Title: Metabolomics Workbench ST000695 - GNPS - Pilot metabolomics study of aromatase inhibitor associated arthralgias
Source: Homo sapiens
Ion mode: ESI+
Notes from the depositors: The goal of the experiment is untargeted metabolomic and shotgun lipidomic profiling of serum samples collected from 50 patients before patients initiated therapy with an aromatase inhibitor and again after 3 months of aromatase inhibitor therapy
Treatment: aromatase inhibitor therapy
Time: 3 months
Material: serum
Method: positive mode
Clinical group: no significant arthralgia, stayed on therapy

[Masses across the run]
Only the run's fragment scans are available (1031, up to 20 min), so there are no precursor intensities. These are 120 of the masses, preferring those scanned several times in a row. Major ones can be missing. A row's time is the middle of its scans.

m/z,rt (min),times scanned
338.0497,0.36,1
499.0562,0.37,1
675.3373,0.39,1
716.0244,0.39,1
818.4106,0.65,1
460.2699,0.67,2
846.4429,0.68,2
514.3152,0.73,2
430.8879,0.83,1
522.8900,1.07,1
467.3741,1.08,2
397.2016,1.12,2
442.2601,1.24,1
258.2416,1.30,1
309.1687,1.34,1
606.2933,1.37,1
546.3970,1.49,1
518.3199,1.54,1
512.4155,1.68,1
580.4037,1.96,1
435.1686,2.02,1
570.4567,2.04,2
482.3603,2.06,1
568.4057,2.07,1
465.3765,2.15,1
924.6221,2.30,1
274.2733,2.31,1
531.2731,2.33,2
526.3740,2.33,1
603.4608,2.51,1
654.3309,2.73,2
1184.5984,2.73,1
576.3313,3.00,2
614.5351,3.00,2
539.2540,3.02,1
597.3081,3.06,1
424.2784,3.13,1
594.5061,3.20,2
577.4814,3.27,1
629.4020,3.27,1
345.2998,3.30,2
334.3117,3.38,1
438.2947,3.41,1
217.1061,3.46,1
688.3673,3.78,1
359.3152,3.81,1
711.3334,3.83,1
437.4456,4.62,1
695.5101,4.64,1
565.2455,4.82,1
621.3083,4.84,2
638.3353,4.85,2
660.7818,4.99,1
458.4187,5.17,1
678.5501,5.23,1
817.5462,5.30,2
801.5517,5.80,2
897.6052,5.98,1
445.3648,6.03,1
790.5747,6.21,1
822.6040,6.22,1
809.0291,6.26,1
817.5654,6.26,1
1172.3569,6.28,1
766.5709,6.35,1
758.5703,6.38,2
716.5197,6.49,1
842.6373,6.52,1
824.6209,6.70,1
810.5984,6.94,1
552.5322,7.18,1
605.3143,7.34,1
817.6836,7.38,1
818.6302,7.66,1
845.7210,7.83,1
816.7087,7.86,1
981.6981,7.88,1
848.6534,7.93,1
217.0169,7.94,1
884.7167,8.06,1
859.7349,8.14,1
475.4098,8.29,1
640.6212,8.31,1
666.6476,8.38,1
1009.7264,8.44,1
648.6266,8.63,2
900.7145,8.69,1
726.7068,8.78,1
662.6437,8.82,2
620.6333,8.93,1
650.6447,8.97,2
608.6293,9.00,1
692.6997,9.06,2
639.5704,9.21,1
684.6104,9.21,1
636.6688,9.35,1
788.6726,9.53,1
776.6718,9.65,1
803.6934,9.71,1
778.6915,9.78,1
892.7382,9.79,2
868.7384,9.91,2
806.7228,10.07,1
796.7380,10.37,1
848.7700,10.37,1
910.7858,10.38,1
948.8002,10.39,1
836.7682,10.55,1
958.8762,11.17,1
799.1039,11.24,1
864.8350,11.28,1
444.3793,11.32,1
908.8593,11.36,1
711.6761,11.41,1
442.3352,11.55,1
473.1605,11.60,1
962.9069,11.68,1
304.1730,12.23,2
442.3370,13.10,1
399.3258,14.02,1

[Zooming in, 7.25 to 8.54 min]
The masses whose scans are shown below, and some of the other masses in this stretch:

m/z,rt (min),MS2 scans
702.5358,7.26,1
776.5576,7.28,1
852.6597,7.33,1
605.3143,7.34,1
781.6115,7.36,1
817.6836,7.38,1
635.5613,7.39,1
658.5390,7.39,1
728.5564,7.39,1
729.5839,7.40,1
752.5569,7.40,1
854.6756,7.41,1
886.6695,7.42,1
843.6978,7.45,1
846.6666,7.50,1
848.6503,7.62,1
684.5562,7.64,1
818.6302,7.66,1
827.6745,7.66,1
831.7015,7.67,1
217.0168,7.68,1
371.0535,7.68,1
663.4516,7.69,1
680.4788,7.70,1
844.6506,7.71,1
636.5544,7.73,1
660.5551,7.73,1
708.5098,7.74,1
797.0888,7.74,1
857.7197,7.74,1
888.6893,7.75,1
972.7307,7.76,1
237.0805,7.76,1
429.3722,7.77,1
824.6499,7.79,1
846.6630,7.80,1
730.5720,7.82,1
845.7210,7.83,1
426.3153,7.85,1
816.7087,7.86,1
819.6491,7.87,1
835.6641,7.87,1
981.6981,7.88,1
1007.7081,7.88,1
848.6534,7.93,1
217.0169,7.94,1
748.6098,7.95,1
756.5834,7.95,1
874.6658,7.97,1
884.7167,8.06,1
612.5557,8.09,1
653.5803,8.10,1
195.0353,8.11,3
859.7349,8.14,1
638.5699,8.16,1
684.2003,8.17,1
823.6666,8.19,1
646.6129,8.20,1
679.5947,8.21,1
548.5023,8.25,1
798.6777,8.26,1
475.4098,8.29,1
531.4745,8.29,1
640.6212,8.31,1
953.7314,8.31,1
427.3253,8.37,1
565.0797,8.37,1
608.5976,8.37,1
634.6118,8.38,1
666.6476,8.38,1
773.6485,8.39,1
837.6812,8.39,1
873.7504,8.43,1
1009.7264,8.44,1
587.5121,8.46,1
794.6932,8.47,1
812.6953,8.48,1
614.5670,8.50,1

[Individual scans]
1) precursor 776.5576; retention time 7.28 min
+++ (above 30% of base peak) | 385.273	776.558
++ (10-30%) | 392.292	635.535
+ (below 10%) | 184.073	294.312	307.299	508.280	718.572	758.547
Tentatively the lipid PE O-40:7 (C45H78NO7P, [M+H]+). Estimated probability 0.51.
Peak formulas, by exact mass: 184.073 = C5H15NO4P+; 392.292 = C20H43NO4P+; 508.280 = C27H43NO6P+; 776.558 = C45H79NO7P+ precursor

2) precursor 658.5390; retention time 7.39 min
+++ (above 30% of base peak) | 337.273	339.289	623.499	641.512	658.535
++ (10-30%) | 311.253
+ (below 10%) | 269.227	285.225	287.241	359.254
The ion is C41H72NO5+. Estimated probability 1.00.
Peak formulas, by exact mass: 269.227 = C20H29+; 285.225 = C20H29O+; 337.273 = C21H37O3+; 339.289 = C21H39O3+; 641.512 = C41H69O5+; 658.535 = C41H72NO5+ precursor

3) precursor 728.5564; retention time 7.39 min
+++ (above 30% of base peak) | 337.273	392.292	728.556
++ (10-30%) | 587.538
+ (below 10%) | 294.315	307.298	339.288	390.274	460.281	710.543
Tentatively the lipid PE O-36:3 (C41H78NO7P, [M+H]+). Estimated probability 0.52.
Peak formulas, by exact mass: 307.298 = C21H39O+; 337.273 = C21H37O3+; 339.288 = C21H39O3+; 392.292 = C20H43NO4P+; 460.281 = C23H43NO6P+; 587.538 = C39H71O3+; 728.556 = C41H79NO7P+ precursor

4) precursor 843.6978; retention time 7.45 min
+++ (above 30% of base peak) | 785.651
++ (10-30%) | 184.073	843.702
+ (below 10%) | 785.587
Likely the lipid PC O-40:3 (C48H92NO7P, [M+NH4]+). A better scan would help confirm this. Estimated probability 0.72.
Peak formulas, by exact mass: 184.073 = C5H15NO4P+; 843.702 = C48H96N2O7P+ precursor

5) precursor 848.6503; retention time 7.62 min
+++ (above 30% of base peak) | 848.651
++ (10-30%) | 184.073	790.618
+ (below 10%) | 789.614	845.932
Ion formula probably C48H92NNaO7P+. This ion alone may not settle the call. Estimated probability 0.65.

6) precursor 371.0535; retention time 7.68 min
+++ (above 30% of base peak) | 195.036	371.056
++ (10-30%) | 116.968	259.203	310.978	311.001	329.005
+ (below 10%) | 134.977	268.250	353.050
Likely metal adduct ion. A better scan would help confirm this. Estimated probability 0.76.

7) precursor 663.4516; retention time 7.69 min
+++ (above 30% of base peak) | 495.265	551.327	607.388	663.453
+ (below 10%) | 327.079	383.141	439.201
[M+H]+, C42H63O4P, CC(C)(C)c1ccc(OP(=O)(Oc2ccc(C(C)(C)C)cc2C(C)(C)C)Oc2ccc(C(C)(C)C)cc2C(C)(C)C)c(C(C)(C)C)c1, Tris(2,4-di-tert-butylphenyl)phosphate [level 2].
Peak formulas, by exact mass: 383.141 = C22H24O4P+; 439.201 = C26H32O4P+; 495.265 = C30H40O4P+; 551.327 = C34H48O4P+; 607.388 = C38H56O4P+; 663.453 = C42H64O4P+ precursor

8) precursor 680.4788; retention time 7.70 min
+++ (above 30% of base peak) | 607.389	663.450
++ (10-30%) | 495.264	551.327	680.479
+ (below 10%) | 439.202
Comes out with scan 7, and the two masses fit one molecule, C42H63O4P, as [M+H]+ there and [M+NH4]+ here. [M+NH4]+ of C42H63O4P; probably Tris(2,4-di-tert-butylphenyl)phosphate, CC(C)(C)c1ccc(OP(=O)(Oc2ccc(C(C)(C)C)cc2C(C)(C)C)Oc2ccc(C(C)(C)C)cc2C(C)(C)C)c(C(C)(C)C)c1 or a near isomer. Estimated probability 0.78.
Possible structures for C42H63O4P [M+NH4]+ (probability): Tris(2,4-di-tert-butylphenyl)phosphate, CC(C)(C)c1ccc(OP(=O)(Oc2ccc(C(C)(C)C)cc2C(C)(C)C)Oc2ccc(C(C)(C)C)cc2C(C)(C)C)c(C(C)(C)C)c1, p=0.36; tris(3,5-ditert-butylphenyl) phosphate, CC(C)(C)c1cc(OP(=O)(Oc2cc(C(C)(C)C)cc(C(C)(C)C)c2)Oc2cc(C(C)(C)C)cc(C(C)(C)C)c2)cc(C(C)(C)C)c1, p=0.04; none of these, p=0.60
Peak formulas, by exact mass: 439.202 = C26H32O4P+; 495.264 = C30H40O4P+; 551.327 = C34H48O4P+; 607.389 = C38H56O4P+; 663.450 = C42H64O4P+; 680.479 = C42H67NO4P+ precursor

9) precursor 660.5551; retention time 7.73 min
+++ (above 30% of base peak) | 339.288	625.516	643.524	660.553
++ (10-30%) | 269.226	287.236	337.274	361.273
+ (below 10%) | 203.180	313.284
The ion is C41H74NO5+. Estimated probability 1.00.
Peak formulas, by exact mass: 203.180 = C15H23+; 269.226 = C20H29+; 287.236 = C20H31O+; 337.274 = C21H37O3+; 339.288 = C21H39O3+; 361.273 = C23H37O3+; 625.516 = C41H69O4+; 660.553 = C41H74NO5+ precursor

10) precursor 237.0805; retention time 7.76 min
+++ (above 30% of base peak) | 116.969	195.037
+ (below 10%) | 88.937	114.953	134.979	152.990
Likely inorganic or metal-containing ion. Estimated probability 0.93.

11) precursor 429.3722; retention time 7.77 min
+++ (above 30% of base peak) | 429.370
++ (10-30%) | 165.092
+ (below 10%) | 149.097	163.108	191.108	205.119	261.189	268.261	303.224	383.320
The ion is C29H49O2+. A better scan would help confirm this. Estimated probability 0.95.
Peak formulas, by exact mass: 149.097 = C10H13O+; 165.092 = C10H13O2+; 191.108 = C12H15O2+; 429.370 = C29H49O2+ precursor

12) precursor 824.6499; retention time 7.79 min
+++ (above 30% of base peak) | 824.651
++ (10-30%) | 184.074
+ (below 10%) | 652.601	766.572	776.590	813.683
Lipid: PC O-40:4 (C48H90NO7P, [M+H]+).
Peak formulas, by exact mass: 184.074 = C5H15NO4P+; 652.601 = C44H78NO2+; 776.590 = C46H83NO6P+; 824.651 = C48H91NO7P+ precursor

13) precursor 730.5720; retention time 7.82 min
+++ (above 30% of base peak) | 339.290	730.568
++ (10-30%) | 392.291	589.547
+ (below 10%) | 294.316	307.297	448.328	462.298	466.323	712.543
Tentatively the lipid PE O-36:2 (C41H80NO7P, [M+H]+). Estimated probability 0.55.
Peak formulas, by exact mass: 294.316 = C20H40N+; 339.290 = C21H39O3+; 392.291 = C20H43NO4P+; 462.298 = C23H45NO6P+; 730.568 = C41H81NO7P+ precursor

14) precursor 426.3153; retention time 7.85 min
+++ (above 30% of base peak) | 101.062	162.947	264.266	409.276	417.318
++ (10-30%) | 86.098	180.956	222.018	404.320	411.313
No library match. No confident formula. Precursor loses C6H10O5 to 264.266. Fragments with one fitting formula: 86.098 C5H12N+.

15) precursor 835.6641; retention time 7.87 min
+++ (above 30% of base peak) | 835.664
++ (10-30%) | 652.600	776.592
Lipid SM 42:2;O2 (C47H93N2O6P, [M+Na]+); chains and positions are not fixed. Estimated probability 0.95.
Peak formulas, by exact mass: 776.592 = C44H84NNaO6P+; 835.664 = C47H93N2NaO6P+ precursor

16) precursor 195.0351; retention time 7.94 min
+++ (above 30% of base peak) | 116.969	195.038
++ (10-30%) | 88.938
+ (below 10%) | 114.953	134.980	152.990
Likely inorganic or metal-containing ion. Estimated probability 0.80.

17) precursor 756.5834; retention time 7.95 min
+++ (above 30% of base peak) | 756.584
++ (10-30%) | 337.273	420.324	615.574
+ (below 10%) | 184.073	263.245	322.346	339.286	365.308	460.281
The ion is C43H83NO7P+. Estimated probability 1.00. Likely class: Glycerophospholipids.
Peak formulas, by exact mass: 184.073 = C5H15NO4P+; 322.346 = C22H44N+; 337.273 = C21H37O3+; 365.308 = C23H41O3+; 420.324 = C22H47NO4P+; 460.281 = C23H43NO6P+; 615.574 = C41H75O3+; 756.584 = C43H83NO7P+ precursor

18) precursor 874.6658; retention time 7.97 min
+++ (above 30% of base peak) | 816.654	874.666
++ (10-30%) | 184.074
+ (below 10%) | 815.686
Ion formula probably C52H93NO7P+.

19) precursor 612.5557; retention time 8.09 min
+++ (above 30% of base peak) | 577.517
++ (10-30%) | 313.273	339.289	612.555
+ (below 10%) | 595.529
Ion formula probably C37H74NO5+.
Peak formulas, by exact mass: 313.273 = C19H37O3+; 339.289 = C21H39O3+; 577.517 = C37H69O4+; 612.555 = C37H74NO5+ precursor

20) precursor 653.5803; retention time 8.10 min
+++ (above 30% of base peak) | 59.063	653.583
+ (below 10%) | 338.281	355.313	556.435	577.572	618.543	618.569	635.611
The ion is C39H77N2O5+. This ion alone may not settle the call.

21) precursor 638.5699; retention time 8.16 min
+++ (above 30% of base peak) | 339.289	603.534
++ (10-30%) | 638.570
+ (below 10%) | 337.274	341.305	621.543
diacylglycerol; DG 18:1_18:1; C39H72O5; [M+NH4]+.
Peak formulas, by exact mass: 339.289 = C21H39O3+; 603.534 = C39H71O4+; 621.543 = C39H73O5+; 638.570 = C39H76NO5+ precursor

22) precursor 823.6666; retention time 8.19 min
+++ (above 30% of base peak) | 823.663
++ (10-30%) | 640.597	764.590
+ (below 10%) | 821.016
Lipid SM 41:1;O2 (C46H93N2O6P, [M+Na]+); chains and positions are not fixed. Estimated probability 0.95.
Peak formulas, by exact mass: 764.590 = C43H84NNaO6P+; 823.663 = C46H93N2NaO6P+ precursor

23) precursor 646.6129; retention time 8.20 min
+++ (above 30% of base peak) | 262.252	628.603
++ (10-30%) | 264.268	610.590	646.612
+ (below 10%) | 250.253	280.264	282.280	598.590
Ion C42H80NO3+, likely [M+H]+ of C42H79NO3; structure open. Estimated probability 0.99.
Peak formulas, by exact mass: 262.252 = C18H32N+; 264.268 = C18H34N+; 280.264 = C18H34NO+; 610.590 = C42H76NO+; 628.603 = C42H78NO2+; 646.612 = C42H80NO3+ precursor

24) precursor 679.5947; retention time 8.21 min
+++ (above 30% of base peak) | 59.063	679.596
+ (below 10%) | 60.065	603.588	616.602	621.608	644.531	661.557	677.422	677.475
The ion is C41H79N2O5+. This ion alone may not settle the call.

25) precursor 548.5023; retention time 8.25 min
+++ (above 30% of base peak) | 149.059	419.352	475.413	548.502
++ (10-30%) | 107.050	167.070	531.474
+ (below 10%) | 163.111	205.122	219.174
[M+NH4]+ of C35H62O3; probably Irganox 1076, CCCCCCCCCCCCCCCCCCOC(=O)CCc1cc(C(C)(C)C)c(O)c(C(C)(C)C)c1 or a near isomer. Estimated probability 0.77.
Peak formulas, by exact mass: 107.050 = C7H7O+; 149.059 = C9H9O2+; 163.111 = C11H15O+; 167.070 = C9H11O3+; 205.122 = C13H17O2+; 219.174 = C15H23O+; 419.352 = C27H47O3+; 475.413 = C31H55O3+; 531.474 = C35H63O3+; 548.502 = C35H66NO3+ precursor

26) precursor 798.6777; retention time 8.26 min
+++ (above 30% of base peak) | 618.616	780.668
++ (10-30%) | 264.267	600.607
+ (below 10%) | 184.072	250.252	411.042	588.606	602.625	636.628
Ion C47H92NO8+, likely [M+H]+ of C47H91NO8; structure open. Estimated probability 1.00. Likely class: Sphingolipids.
Peak formulas, by exact mass: 250.252 = C17H32N+; 264.267 = C18H34N+; 600.607 = C41H78NO+; 618.616 = C41H80NO2+; 636.628 = C41H82NO3+; 780.668 = C47H90NO7+

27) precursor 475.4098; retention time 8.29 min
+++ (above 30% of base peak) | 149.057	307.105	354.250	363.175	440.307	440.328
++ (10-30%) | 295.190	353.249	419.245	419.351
The ion is C31H55O3+. A better scan would help confirm this. Some main peaks are unassigned, so the spectrum may be mixed.

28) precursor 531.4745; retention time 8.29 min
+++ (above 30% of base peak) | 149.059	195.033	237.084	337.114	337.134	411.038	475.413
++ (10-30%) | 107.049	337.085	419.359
Comes out with scan 25, and the two masses fit one molecule, C35H62O3, as [M+NH4]+ there and [M+H]+ here. So this ion is probably C35H63O3+.

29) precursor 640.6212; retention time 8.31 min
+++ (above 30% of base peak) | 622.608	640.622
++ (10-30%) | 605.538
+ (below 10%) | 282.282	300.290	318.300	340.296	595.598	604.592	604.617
Ion formula probably C40H82NO4+. A better scan would help confirm this.

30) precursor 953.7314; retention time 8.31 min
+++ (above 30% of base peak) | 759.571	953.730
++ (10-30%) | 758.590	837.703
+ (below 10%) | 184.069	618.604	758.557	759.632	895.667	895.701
Tentatively the lipid PS O-48:5 (C54H98NO9P, [M+NH4]+). Estimated probability 0.68.
Peak formulas, by exact mass: 759.571 = C41H80N2O8P+; 953.730 = C54H102N2O9P+ precursor

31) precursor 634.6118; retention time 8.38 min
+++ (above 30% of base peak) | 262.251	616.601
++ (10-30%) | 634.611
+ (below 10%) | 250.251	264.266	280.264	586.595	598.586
Ion C41H80NO3+, likely [M+H]+ of C41H79NO3; structure open. Estimated probability 0.99.
Peak formulas, by exact mass: 262.251 = C18H32N+; 280.264 = C18H34NO+; 616.601 = C41H78NO2+; 634.611 = C41H80NO3+ precursor

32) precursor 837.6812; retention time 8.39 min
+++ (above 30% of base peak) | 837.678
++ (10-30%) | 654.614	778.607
Likely the lipid SM 42:1;O2 (C47H95N2O6P, [M+Na]+). Estimated probability 0.86.
Peak formulas, by exact mass: 778.607 = C44H86NNaO6P+; 837.678 = C47H95N2NaO6P+ precursor

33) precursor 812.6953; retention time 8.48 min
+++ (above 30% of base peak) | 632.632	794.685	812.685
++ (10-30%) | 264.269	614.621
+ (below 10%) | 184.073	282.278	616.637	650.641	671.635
Ion C48H94NO8+, likely [M+H]+ of C48H93NO8; structure open. Estimated probability 1.00. Likely class: Sphingolipids.
Peak formulas, by exact mass: 264.269 = C18H34N+; 614.621 = C42H80NO+; 632.632 = C42H82NO2+; 650.641 = C42H84NO3+; 794.685 = C48H92NO7+

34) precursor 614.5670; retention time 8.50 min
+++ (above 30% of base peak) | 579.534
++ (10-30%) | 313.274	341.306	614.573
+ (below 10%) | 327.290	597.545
Ion C37H76NO5+, likely [M+NH4]+ of C37H72O5; structure open. Estimated probability 0.87. Likely class: Glycerolipids.
Peak formulas, by exact mass: 313.274 = C19H37O3+; 341.306 = C21H41O3+; 579.534 = C37H71O4+; 614.573 = C37H76NO5+ precursor

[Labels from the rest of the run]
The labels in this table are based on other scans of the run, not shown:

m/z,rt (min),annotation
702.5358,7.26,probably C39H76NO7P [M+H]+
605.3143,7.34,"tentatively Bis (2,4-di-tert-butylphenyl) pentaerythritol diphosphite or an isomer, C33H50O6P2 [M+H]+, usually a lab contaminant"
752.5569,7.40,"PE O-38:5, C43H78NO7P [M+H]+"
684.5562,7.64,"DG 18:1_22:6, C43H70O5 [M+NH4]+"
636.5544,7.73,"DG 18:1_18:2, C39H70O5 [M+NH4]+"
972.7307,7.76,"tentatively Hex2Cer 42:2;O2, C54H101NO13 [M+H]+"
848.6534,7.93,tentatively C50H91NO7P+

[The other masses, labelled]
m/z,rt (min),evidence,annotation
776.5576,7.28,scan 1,"tentatively PE O-40:7, C45H78NO7P [M+H]+"
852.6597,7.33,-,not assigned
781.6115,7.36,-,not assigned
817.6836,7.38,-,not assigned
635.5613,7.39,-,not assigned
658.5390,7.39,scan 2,C41H72NO5+
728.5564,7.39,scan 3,"tentatively PE O-36:3, C41H78NO7P [M+H]+"
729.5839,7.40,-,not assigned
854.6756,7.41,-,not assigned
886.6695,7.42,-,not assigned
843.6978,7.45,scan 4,"likely PC O-40:3, C48H92NO7P [M+NH4]+"
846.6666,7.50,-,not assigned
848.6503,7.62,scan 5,tentatively C48H92NNaO7P+
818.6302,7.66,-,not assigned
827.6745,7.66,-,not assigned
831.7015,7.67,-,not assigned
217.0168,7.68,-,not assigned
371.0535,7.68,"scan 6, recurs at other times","probably a metal adduct ion (perhaps background, or a peak's tail)"
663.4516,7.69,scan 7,"putatively Tris(2,4-di-tert-butylphenyl)phosphate, C42H63O4P [M+H]+, usually a lab contaminant"
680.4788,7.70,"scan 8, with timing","probably [M+NH4]+ of the molecule that gives 663.4516 (putatively Tris(2,4-di-tert-butylphenyl)phosphate), usually a lab contaminant"
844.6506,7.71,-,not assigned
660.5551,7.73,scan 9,C41H74NO5+
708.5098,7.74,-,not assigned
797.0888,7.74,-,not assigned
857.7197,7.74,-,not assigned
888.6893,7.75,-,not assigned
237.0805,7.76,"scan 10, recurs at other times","probably an inorganic or metal-containing ion (perhaps background, or a peak's tail)"
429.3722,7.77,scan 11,probably C29H49O2+
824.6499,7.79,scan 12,"PC O-40:4, C48H90NO7P [M+H]+"
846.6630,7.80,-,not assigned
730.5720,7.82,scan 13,"tentatively PE O-36:2, C41H80NO7P [M+H]+"
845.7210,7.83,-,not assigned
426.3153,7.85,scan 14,not assigned
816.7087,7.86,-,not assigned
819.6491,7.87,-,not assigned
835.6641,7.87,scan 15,"SM 42:2;O2, C47H93N2O6P [M+Na]+"
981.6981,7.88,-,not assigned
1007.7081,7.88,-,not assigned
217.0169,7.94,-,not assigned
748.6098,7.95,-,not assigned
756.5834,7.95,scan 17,C43H83NO7P+
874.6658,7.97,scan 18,tentatively C52H93NO7P+
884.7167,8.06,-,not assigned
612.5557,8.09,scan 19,tentatively C37H74NO5+
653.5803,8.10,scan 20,probably C39H77N2O5+
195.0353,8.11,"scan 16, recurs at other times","probably an inorganic or metal-containing ion (perhaps background, or a peak's tail)"
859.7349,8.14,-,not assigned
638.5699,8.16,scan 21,"DG 18:1_18:1, C39H72O5 [M+NH4]+"
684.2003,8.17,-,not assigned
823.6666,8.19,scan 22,"SM 41:1;O2, C46H93N2O6P [M+Na]+"
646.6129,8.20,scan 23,probably C42H79NO3 [M+H]+
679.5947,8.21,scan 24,probably C41H79N2O5+
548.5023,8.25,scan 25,"likely Irganox 1076 or an isomer, C35H62O3 [M+NH4]+, usually a lab contaminant"
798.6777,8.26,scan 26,probably C47H91NO8 [M+H]+
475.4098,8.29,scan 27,probably C31H55O3+ (the spectrum may be mixed)
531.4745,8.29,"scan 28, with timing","probably [M+H]+ of the molecule that gives 548.5023 (likely Irganox 1076 or an isomer), usually a lab contaminant"
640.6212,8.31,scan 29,tentatively C40H82NO4+
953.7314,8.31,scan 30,"tentatively PS O-48:5, C54H98NO9P [M+NH4]+"
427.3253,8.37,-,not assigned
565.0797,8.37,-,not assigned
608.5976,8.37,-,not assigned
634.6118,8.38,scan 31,probably C41H79NO3 [M+H]+
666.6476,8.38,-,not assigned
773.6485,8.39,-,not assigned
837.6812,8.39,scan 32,"likely SM 42:1;O2, C47H95N2O6P [M+Na]+"
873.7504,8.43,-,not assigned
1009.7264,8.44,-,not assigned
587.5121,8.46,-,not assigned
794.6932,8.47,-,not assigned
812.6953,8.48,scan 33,probably C48H93NO8 [M+H]+
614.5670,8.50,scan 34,probably C37H72O5 [M+NH4]+

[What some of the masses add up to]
- At 7.69 min, 2 masses probably come from one molecule, putatively Tris(2,4-di-tert-butylphenyl)phosphate (C42H63O4P), usually a lab contaminant: 663.4516 [M+H]+ and 680.4788 [M+NH4]+.
- At 8.25 min, 2 masses probably come from one molecule, likely Irganox 1076 or an isomer (C35H62O3), usually a lab contaminant: 548.5023 [M+NH4]+ and 531.4745 [M+H]+.